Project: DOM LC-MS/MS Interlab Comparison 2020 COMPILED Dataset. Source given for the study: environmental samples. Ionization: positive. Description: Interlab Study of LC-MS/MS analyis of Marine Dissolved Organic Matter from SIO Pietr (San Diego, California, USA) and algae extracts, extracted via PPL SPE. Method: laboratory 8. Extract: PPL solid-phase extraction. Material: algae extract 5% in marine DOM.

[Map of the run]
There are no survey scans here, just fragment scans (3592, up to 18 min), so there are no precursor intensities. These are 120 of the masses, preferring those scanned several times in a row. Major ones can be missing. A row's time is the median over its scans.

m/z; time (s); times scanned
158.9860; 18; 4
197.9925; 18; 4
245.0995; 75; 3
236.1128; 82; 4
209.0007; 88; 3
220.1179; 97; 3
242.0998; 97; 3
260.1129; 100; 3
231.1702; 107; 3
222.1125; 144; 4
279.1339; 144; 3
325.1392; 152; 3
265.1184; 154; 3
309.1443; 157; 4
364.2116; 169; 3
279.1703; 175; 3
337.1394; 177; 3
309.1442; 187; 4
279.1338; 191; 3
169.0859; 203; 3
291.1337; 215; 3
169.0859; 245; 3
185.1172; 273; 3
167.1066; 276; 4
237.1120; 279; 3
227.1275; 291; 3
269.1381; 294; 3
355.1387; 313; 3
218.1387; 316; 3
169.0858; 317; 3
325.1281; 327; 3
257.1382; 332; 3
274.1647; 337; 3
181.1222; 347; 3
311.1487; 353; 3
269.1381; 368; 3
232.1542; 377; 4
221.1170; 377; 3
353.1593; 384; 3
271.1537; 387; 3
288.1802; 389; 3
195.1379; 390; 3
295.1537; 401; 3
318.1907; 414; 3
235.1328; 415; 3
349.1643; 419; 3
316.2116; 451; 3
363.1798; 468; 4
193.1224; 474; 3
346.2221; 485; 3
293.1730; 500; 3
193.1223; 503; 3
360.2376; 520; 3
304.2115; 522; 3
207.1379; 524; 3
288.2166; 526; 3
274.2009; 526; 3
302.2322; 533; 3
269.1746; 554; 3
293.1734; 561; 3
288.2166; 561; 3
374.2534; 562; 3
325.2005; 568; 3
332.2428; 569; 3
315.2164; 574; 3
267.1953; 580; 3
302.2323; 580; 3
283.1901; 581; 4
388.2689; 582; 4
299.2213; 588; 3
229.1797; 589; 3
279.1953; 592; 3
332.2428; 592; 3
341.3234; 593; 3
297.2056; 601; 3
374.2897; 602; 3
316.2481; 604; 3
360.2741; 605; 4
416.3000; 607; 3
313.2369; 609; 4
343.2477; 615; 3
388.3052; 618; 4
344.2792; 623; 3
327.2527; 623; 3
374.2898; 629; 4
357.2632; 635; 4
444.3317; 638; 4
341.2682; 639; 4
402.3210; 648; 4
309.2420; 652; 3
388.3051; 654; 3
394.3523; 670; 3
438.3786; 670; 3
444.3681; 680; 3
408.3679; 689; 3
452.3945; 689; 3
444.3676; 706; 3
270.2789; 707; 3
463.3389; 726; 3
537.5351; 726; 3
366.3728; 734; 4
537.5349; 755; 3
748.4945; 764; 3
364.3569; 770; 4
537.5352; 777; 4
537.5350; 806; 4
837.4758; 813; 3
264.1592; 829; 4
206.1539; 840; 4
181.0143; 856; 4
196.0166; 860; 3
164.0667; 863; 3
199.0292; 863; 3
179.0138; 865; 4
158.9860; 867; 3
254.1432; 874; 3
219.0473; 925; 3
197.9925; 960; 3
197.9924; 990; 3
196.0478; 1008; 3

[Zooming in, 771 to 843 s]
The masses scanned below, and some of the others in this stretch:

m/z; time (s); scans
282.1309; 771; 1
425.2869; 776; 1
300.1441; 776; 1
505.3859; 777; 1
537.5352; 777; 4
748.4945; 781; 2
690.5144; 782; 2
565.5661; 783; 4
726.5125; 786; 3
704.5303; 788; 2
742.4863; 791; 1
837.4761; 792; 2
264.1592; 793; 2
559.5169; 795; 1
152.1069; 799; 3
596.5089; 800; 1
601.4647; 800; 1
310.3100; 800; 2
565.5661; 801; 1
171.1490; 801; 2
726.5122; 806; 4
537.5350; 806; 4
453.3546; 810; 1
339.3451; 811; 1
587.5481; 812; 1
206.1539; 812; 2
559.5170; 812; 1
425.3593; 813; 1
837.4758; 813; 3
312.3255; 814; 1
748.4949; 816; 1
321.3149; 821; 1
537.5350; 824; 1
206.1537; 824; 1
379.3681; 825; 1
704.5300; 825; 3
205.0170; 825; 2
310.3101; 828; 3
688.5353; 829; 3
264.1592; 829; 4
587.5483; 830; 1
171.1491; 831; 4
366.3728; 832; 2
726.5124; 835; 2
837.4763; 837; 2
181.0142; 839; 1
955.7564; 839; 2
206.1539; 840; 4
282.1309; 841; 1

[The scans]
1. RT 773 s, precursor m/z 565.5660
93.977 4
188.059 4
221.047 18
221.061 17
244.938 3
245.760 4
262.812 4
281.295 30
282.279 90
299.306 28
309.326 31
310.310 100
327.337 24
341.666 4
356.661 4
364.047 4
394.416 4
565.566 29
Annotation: Likely N-[2-(hexadecanoylamino)ethyl]octadecanamide, CCCCCCCCCCCCCCCCCC(=O)NCCNC(=O)CCCCCCCCCCCCCCC or a close isomer (C36H72N2O2, [M+H]+).
Assigned peaks:
281.295 C18H37N2+
282.279 C18H36NO+
299.306 C18H39N2O+
309.326 C20H41N2+
310.310 C20H40NO+
327.337 C20H43N2O+
565.566 C36H73N2O2+ (precursor)

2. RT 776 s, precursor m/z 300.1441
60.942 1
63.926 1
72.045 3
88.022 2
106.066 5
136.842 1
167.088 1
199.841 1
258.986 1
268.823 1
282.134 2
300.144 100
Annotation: Ion formula probably C14H22NO6+.
Assigned peaks:
72.045 C3H6NO+
106.066 C7H8N+ (loss of C7H14O6)
282.134 C14H20NO5+ (loss of H2O)
300.144 C14H22NO6+ (precursor)

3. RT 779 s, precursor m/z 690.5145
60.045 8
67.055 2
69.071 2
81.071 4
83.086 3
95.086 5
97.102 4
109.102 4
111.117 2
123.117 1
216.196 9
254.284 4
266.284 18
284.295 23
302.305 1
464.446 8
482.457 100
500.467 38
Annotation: Probably HexCer 31:1;O4, C37H71NO10, as [M+H]+.
Assigned peaks:
60.045 C2H6NO+
81.071 C6H9+
95.086 C7H11+
216.196 C12H26NO2+
266.284 C18H36N+
284.295 C18H38NO+
464.446 C30H58NO2+
482.457 C30H60NO3+
500.467 C30H62NO4+ (loss of C7H10O6)

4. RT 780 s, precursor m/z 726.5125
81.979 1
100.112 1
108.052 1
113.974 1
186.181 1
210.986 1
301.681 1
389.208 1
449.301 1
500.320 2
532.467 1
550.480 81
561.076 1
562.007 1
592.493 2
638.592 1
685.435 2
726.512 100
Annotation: Ion C38H73NNaO10+, likely [M+Na]+ of C38H73NO10; structure open.
Assigned peaks:
550.480 C32H65NNaO4+ (loss of C6H8O6)
726.512 C38H73NNaO10+ (precursor)
Structure candidates for C38H73NO10 [M+Na]+, most likely first:
Alpha-Galactouronosylceramide II, CCCCCCCCCCCCCCCC(O)C(COC1OC(C(=O)O)C(O)C(O)C1O)NC(=O)C(O)CCCCCCCCCCCC 39%
CCCCCCCCCCCCCCC(O)C(O)C(COC1OC(C(=O)O)C(O)C(O)C1O)NC(=O)CCCCCCCCCCCCC (in silico) 7%
other 54%

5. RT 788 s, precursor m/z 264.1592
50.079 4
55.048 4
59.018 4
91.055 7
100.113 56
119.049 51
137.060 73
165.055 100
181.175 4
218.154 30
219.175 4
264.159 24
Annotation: Ion C15H22NO3+, likely [M+H]+ of C15H21NO3; structure open.
Assigned peaks:
91.055 C7H7+ (loss of C8H15NO3)
100.113 C6H14N+ (loss of C9H8O3)
119.049 C8H7O+ (loss of C7H15NO2)
137.060 C8H9O2+ (loss of C7H13NO)
165.055 C9H9O3+ (loss of C6H13N)
218.154 C14H20NO+ (loss of CH2O2)
264.159 C15H22NO3+ (precursor)
Structure candidates for C15H21NO3 [M+H]+, most likely first:
2-(cyclohexylamino)-2-(4-hydroxyphenyl)propanoic acid, CC(NC1CCCCC1)(C(=O)O)c1ccc(O)cc1 21%
other 79%

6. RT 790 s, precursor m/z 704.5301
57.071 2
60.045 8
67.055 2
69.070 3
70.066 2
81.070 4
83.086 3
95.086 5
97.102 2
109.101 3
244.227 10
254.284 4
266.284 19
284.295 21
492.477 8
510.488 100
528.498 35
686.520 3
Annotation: Tentatively Alpha-Galactouronosylceramide II, CCCCCCCCCCCCCCCC(O)C(COC1OC(C(=O)O)C(O)C(O)C1O)NC(=O)C(O)CCCCCCCCCCCC or a related isomer (C38H73NO10, [M+H]+).
Assigned peaks:
60.045 C2H6NO+
81.070 C6H9+
95.086 C7H11+
244.227 C14H30NO2+
266.284 C18H36N+
284.295 C18H38NO+
510.488 C32H64NO3+ (loss of C6H10O7)
528.498 C32H66NO4+ (loss of C6H8O6)

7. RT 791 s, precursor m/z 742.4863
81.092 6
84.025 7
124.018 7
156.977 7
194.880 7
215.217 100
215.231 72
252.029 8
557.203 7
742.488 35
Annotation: Ion formula probably C38H73KNO10+. This ion alone may not settle the call. Some main peaks are unassigned, so the spectrum may be mixed.

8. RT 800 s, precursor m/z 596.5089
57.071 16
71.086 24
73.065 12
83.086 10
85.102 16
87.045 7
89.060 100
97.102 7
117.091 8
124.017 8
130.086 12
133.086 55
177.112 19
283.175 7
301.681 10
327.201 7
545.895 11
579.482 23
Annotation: Ion C32H70NO8+, likely [M+NH4]+ of C32H66O8; structure open.
Assigned peaks:
57.071 C4H9+
71.086 C5H11+
73.065 C4H9O+
83.086 C6H11+
85.102 C6H13+
87.045 C4H7O2+
97.102 C7H13+
117.091 C6H13O2+
283.175 C12H27O7+

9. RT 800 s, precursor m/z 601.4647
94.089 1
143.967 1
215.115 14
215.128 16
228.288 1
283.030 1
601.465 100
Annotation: Comes out with scan 8, and together they fit one molecule, C32H66O8, as [M+NH4]+ there and [M+Na]+ here. The ion is then C32H66NaO8+.
Assigned peaks:
215.128 C11H19O4+
601.465 C32H66NaO8+ (precursor)

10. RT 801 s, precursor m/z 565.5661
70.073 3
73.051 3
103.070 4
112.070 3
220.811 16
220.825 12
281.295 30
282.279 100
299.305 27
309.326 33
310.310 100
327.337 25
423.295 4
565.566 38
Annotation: Likely N-[2-(hexadecanoylamino)ethyl]octadecanamide, CCCCCCCCCCCCCCCCCC(=O)NCCNC(=O)CCCCCCCCCCCCCCC or a close isomer (C36H72N2O2, [M+H]+). Likely class: Fatty Acyls.
Assigned peaks:
281.295 C18H37N2+
282.279 C18H36NO+
299.305 C18H39N2O+
310.310 C20H40NO+
327.337 C20H43N2O+
565.566 C36H73N2O2+ (precursor)

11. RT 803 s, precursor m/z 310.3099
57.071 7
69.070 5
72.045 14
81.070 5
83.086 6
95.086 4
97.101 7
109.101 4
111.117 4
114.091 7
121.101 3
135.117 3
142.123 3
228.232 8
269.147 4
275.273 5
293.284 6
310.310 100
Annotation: Composition C20H40NO+; not identified further. May be an in-source fragment.
Assigned peaks:
57.071 C4H9+
69.070 C5H9+
72.045 C3H6NO+
81.070 C6H9+
83.086 C6H11+
95.086 C7H11+
97.101 C7H13+
109.101 C8H13+
111.117 C8H15+ (loss of C12H25NO)
114.091 C6H12NO+ (loss of C14H28)
121.101 C9H13+
135.117 C10H15+
142.123 C8H16NO+ (loss of C12H24)
228.232 C14H30NO+ (loss of C6H10)
275.273 C20H35+ (loss of H2O + NH3)
293.284 C20H37O+ (loss of NH3)
310.310 C20H40NO+ (precursor)

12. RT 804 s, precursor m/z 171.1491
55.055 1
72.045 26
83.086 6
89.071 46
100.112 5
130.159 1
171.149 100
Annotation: Ion C9H19N2O+, likely [M+H]+ of C9H18N2O; structure open.
Assigned peaks:
72.045 C3H6NO+ (loss of C6H13N)
83.086 C6H11+ (loss of C3H8N2O)
89.071 C3H9N2O+ (loss of C6H10)
100.112 C6H14N+ (loss of C3H5NO)
171.149 C9H19N2O+ (precursor)
Structure candidates for C9H18N2O [M+H]+, most likely first:
3-Cyclohexyl-1,1-dimethylurea, CN(C)C(=O)NC1CCCCC1 28%
other 72%

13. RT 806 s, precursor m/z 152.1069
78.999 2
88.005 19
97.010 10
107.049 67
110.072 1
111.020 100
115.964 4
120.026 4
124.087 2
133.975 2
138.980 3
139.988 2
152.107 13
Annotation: Ion formula probably C9H14NO+. Some main peaks are unassigned, so the spectrum may be mixed.

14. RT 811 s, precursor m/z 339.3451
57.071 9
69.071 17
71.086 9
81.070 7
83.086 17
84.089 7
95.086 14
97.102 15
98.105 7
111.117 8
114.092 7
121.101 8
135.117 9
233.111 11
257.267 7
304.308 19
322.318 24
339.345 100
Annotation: Composition C22H44NO+; not identified further. The selected precursor is its M+1 isotope peak.

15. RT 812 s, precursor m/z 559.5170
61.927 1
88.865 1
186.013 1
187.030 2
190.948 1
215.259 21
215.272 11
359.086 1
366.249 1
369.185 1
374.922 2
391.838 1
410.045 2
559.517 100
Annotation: Composition C34H68N2NaO2+; not identified further. This ion alone may not settle the call.

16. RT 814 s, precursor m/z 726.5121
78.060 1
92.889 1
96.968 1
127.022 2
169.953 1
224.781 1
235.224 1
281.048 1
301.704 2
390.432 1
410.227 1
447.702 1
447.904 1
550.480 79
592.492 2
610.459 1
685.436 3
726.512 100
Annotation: Ion formula probably C38H73NNaO10+. This scan alone may not settle the call.
Assigned peaks:
550.480 C32H65NNaO4+ (loss of C6H8O6)
726.512 C38H73NNaO10+ (precursor)
Structure candidates for C38H73NO10 [M+Na]+, most likely first:
Alpha-Galactouronosylceramide II, CCCCCCCCCCCCCCCC(O)C(COC1OC(C(=O)O)C(O)C(O)C1O)NC(=O)C(O)CCCCCCCCCCCC 26%
CCCCCCCCCCCCCCC(O)C(O)C(COC1OC(C(=O)O)C(O)C(O)C1O)NC(=O)CCCCCCCCCCCCC (in silico) 3%
other 71%

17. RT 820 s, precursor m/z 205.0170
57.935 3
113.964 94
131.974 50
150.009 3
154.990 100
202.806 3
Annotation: Probably not a sample metabolite as such: iron adduct ion, FeC7H9N4+.

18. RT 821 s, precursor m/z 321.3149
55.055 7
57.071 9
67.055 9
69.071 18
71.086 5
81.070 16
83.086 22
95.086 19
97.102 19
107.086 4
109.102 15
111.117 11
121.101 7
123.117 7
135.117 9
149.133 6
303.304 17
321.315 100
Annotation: Composition C22H41O+; not identified further.
Assigned peaks:
55.055 C4H7+
57.071 C4H9+
67.055 C5H7+
69.071 C5H9+
71.086 C5H11+
81.070 C6H9+
83.086 C6H11+
95.086 C7H11+
97.102 C7H13+
107.086 C8H11+
109.102 C8H13+
111.117 C8H15+
121.101 C9H13+
123.117 C9H15+ (loss of C13H26O)
135.117 C10H15+ (loss of C12H26O)
149.133 C11H17+ (loss of C11H24O)
303.304 C22H39+ (loss of H2O)
321.315 C22H41O+ (precursor)

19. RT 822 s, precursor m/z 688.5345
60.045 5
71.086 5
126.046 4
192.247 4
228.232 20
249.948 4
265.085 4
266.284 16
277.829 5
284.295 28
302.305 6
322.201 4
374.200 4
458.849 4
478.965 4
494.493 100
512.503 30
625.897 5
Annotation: Likely alpha-glucuronyl ceramide, CCCCCCCCCCCCCCCC(O)C(COC1OC(C(=O)O)C(O)C(O)C1O)NC(=O)CCCCCCCCCCCCC or a close isomer (C38H73NO9, [M+H]+).
Assigned peaks:
60.045 C2H6NO+
71.086 C5H11+
228.232 C14H30NO+
266.284 C18H36N+
284.295 C18H38NO+
302.305 C18H40NO2+
494.493 C32H64NO2+ (loss of C6H10O7)
512.503 C32H66NO3+ (loss of C6H8O6)

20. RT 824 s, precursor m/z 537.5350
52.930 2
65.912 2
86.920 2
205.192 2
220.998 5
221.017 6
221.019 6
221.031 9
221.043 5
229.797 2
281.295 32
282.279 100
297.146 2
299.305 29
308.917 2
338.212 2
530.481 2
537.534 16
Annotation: Ion formula probably C34H69N2O2+. This spectrum alone may not be enough to confirm it.
Assigned peaks:
281.295 C18H37N2+
282.279 C18H36NO+
299.305 C18H39N2O+
537.534 C34H69N2O2+ (precursor)
Structure candidates for C34H68N2O2 [M+H]+, most likely first:
N-[2-(hexadecanoylamino)ethyl]hexadecanamide, CCCCCCCCCCCCCCCC(=O)NCCNC(=O)CCCCCCCCCCCCCCC 48%
other 52%

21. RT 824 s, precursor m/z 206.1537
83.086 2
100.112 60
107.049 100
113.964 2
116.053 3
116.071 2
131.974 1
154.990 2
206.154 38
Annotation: Ion C13H20NO+, likely [M+H]+ of C13H19NO; structure open. Likely class: Phenols.
Assigned peaks:
100.112 C6H14N+ (loss of C7H6O)
107.049 C7H7O+ (loss of C6H13N)
206.154 C13H20NO+ (precursor)
Structure candidates for C13H19NO [M+H]+, most likely first:
2-[(cyclohexylamino)methyl]phenol, Oc1ccccc1CNC1CCCCC1 46%
other 54%

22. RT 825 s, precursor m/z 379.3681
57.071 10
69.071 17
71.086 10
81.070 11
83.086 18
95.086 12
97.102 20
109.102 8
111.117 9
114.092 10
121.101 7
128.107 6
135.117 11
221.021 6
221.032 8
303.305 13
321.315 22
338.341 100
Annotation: Ion formula probably C24H47N2O+. This ion alone may not settle the call.
Assigned peaks:
57.071 C4H9+
69.071 C5H9+
71.086 C5H11+
81.070 C6H9+
83.086 C6H11+
95.086 C7H11+
97.102 C7H13+
109.102 C8H13+
111.117 C8H15+
114.092 C6H12NO+
121.101 C9H13+
128.107 C7H14NO+
135.117 C10H15+
303.305 C22H39+ (loss of C2H8N2O)
321.315 C22H41O+ (loss of C2H6N2)
338.341 C22H44NO+ (loss of C2H3N)

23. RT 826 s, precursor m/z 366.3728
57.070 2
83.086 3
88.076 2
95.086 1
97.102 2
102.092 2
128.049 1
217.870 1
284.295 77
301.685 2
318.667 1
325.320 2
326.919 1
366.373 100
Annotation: Tentatively N-cyclohexyloctadecanamide, CCCCCCCCCCCCCCCCCC(=O)NC1CCCCC1 or a related isomer (C24H47NO, [M+H]+).
Assigned peaks:
284.295 C18H38NO+ (loss of C6H10)
366.373 C24H48NO+ (precursor)

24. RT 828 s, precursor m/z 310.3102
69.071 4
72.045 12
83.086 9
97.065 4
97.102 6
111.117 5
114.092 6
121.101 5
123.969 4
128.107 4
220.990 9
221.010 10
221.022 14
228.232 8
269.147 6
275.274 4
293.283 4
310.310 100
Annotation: Composition C20H40NO+; not identified further. May be an in-source fragment.
Assigned peaks:
69.071 C5H9+
72.045 C3H6NO+
83.086 C6H11+
97.065 C6H9O+
97.102 C7H13+
111.117 C8H15+ (loss of C12H25NO)
114.092 C6H12NO+ (loss of C14H28)
121.101 C9H13+
128.107 C7H14NO+ (loss of C13H26)
228.232 C14H30NO+ (loss of C6H10)
275.274 C20H35+ (loss of H2O + NH3)
310.310 C20H40NO+ (precursor)

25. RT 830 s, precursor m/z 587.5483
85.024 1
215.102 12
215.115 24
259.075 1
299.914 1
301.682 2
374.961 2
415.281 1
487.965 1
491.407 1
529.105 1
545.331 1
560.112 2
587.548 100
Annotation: Composition C36H72N2NaO2+; not identified further. This ion alone may not settle the call.

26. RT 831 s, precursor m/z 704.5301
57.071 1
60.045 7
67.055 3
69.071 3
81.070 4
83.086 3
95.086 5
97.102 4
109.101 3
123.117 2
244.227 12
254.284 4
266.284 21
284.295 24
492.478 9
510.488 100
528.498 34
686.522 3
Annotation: Tentatively Alpha-Galactouronosylceramide II, CCCCCCCCCCCCCCCC(O)C(COC1OC(C(=O)O)C(O)C(O)C1O)NC(=O)C(O)CCCCCCCCCCCC or a related isomer (C38H73NO10, [M+H]+).
Assigned peaks:
60.045 C2H6NO+
81.070 C6H9+
95.086 C7H11+
244.227 C14H30NO2+
254.284 C17H36N+
266.284 C18H36N+
284.295 C18H38NO+
492.478 C32H62NO2+
510.488 C32H64NO3+ (loss of C6H10O7)
528.498 C32H66NO4+ (loss of C6H8O6)

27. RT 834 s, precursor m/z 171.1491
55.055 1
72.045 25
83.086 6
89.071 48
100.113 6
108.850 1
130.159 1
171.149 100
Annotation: Ion C9H19N2O+, likely [M+H]+ of C9H18N2O; structure open.
Assigned peaks:
72.045 C3H6NO+ (loss of C6H13N)
83.086 C6H11+ (loss of C3H8N2O)
89.071 C3H9N2O+ (loss of C6H10)
100.113 C6H14N+ (loss of C3H5NO)
171.149 C9H19N2O+ (precursor)
Structure candidates for C9H18N2O [M+H]+, most likely first:
3-Cyclohexyl-1,1-dimethylurea, CN(C)C(=O)NC1CCCCC1 28%
other 72%

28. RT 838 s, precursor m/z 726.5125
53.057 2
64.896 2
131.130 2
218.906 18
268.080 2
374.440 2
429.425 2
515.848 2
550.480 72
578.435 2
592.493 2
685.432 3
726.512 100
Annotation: Ion C38H73NNaO10+, likely [M+Na]+ of C38H73NO10; structure open. This scan alone may not settle the call.
Assigned peaks:
550.480 C32H65NNaO4+ (loss of C6H8O6)
726.512 C38H73NNaO10+ (precursor)
Structure candidates for C38H73NO10 [M+Na]+, most likely first:
Alpha-Galactouronosylceramide II, CCCCCCCCCCCCCCCC(O)C(COC1OC(C(=O)O)C(O)C(O)C1O)NC(=O)C(O)CCCCCCCCCCCC 28%
CCCCCCCCCCCCCCC(O)C(O)C(COC1OC(C(=O)O)C(O)C(O)C1O)NC(=O)CCCCCCCCCCCCC (in silico) 5%
other 67%

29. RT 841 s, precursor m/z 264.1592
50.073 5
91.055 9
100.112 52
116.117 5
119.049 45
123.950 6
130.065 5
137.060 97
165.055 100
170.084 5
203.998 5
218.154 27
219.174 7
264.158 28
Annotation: Ion C15H22NO3+, likely [M+H]+ of C15H21NO3; structure open.
Assigned peaks:
91.055 C7H7+ (loss of C8H15NO3)
100.112 C6H14N+ (loss of C9H8O3)
119.049 C8H7O+ (loss of C7H15NO2)
130.065 C9H8N+ (loss of C6H14O3)
137.060 C8H9O2+ (loss of C7H13NO)
165.055 C9H9O3+ (loss of C6H13N)
218.154 C14H20NO+ (loss of CH2O2)
264.158 C15H22NO3+ (precursor)
Structure candidates for C15H21NO3 [M+H]+, most likely first:
2-(cyclohexylamino)-2-(4-hydroxyphenyl)propanoic acid, CC(NC1CCCCC1)(C(=O)O)c1ccc(O)cc1 21%
other 79%

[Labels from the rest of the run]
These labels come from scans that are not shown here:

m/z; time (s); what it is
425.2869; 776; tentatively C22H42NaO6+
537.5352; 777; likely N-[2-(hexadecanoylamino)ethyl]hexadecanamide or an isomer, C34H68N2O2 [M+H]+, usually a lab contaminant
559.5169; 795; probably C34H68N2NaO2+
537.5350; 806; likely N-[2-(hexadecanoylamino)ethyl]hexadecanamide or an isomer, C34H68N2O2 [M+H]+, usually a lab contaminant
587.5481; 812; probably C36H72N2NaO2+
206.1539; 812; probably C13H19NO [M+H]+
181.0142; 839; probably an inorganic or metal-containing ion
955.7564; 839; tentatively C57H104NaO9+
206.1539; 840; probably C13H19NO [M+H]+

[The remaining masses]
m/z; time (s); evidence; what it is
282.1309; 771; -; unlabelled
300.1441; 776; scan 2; tentatively C14H22NO6+
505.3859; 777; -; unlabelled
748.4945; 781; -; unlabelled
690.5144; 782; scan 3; likely HexCer 31:1;O4, C37H71NO10 [M+H]+
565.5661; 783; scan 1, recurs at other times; likely N-[2-(hexadecanoylamino)ethyl]octadecanamide or an isomer, C36H72N2O2 [M+H]+, usually a lab contaminant (perhaps background, or a peak's tail)
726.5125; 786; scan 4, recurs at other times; probably C38H73NO10 [M+Na]+ (perhaps background, or a peak's tail)
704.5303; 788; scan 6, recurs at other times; tentatively Alpha-Galactouronosylceramide II or an isomer, C38H73NO10 [M+H]+ (perhaps background, or a peak's tail)
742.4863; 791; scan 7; tentatively C38H73KNO10+ (the spectrum may be mixed)
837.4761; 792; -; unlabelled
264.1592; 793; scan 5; probably C15H21NO3 [M+H]+
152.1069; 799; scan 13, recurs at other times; tentatively C9H14NO+ (the spectrum may be mixed) (perhaps background, or a peak's tail)
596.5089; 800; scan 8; probably C32H66O8 [M+NH4]+
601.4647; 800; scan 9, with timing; probably [M+Na]+ of the molecule that gives 596.5089 (C32H66O8)
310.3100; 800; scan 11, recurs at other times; C20H40NO+ (perhaps background, or a peak's tail)
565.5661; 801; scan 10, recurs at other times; likely N-[2-(hexadecanoylamino)ethyl]octadecanamide or an isomer, C36H72N2O2 [M+H]+, usually a lab contaminant (perhaps background, or a peak's tail)
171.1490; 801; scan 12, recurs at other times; probably C9H18N2O [M+H]+ (perhaps background, or a peak's tail)
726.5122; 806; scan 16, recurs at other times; tentatively C38H73NNaO10+ (perhaps background, or a peak's tail)
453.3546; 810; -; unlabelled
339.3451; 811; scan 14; perhaps an isotope peak of C22H44NO+
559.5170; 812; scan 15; probably C34H68N2NaO2+
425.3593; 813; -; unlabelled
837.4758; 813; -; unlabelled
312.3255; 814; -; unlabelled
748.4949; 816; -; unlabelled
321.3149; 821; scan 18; C22H41O+
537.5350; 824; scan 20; tentatively C34H69N2O2+
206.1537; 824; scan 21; probably C13H19NO [M+H]+
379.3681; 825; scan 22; tentatively C24H47N2O+
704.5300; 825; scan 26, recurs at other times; tentatively Alpha-Galactouronosylceramide II or an isomer, C38H73NO10 [M+H]+ (perhaps background, or a peak's tail)
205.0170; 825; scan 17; probably an iron adduct ion
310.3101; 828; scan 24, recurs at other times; C20H40NO+ (perhaps background, or a peak's tail)
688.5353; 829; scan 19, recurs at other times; likely alpha-glucuronyl ceramide or an isomer, C38H73NO9 [M+H]+ (perhaps background, or a peak's tail)
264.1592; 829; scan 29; probably C15H21NO3 [M+H]+
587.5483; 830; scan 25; probably C36H72N2NaO2+
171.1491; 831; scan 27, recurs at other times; probably C9H18N2O [M+H]+ (perhaps background, or a peak's tail)
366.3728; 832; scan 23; tentatively N-cyclohexyloctadecanamide or an isomer, C24H47NO [M+H]+, usually a lab contaminant
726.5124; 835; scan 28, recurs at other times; probably C38H73NO10 [M+Na]+ (perhaps background, or a peak's tail)
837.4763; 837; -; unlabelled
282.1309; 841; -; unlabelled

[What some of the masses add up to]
- At 800 s, 2 masses probably come from one molecule, C32H66O8: 596.5089 [M+NH4]+ and 601.4647 [M+Na]+.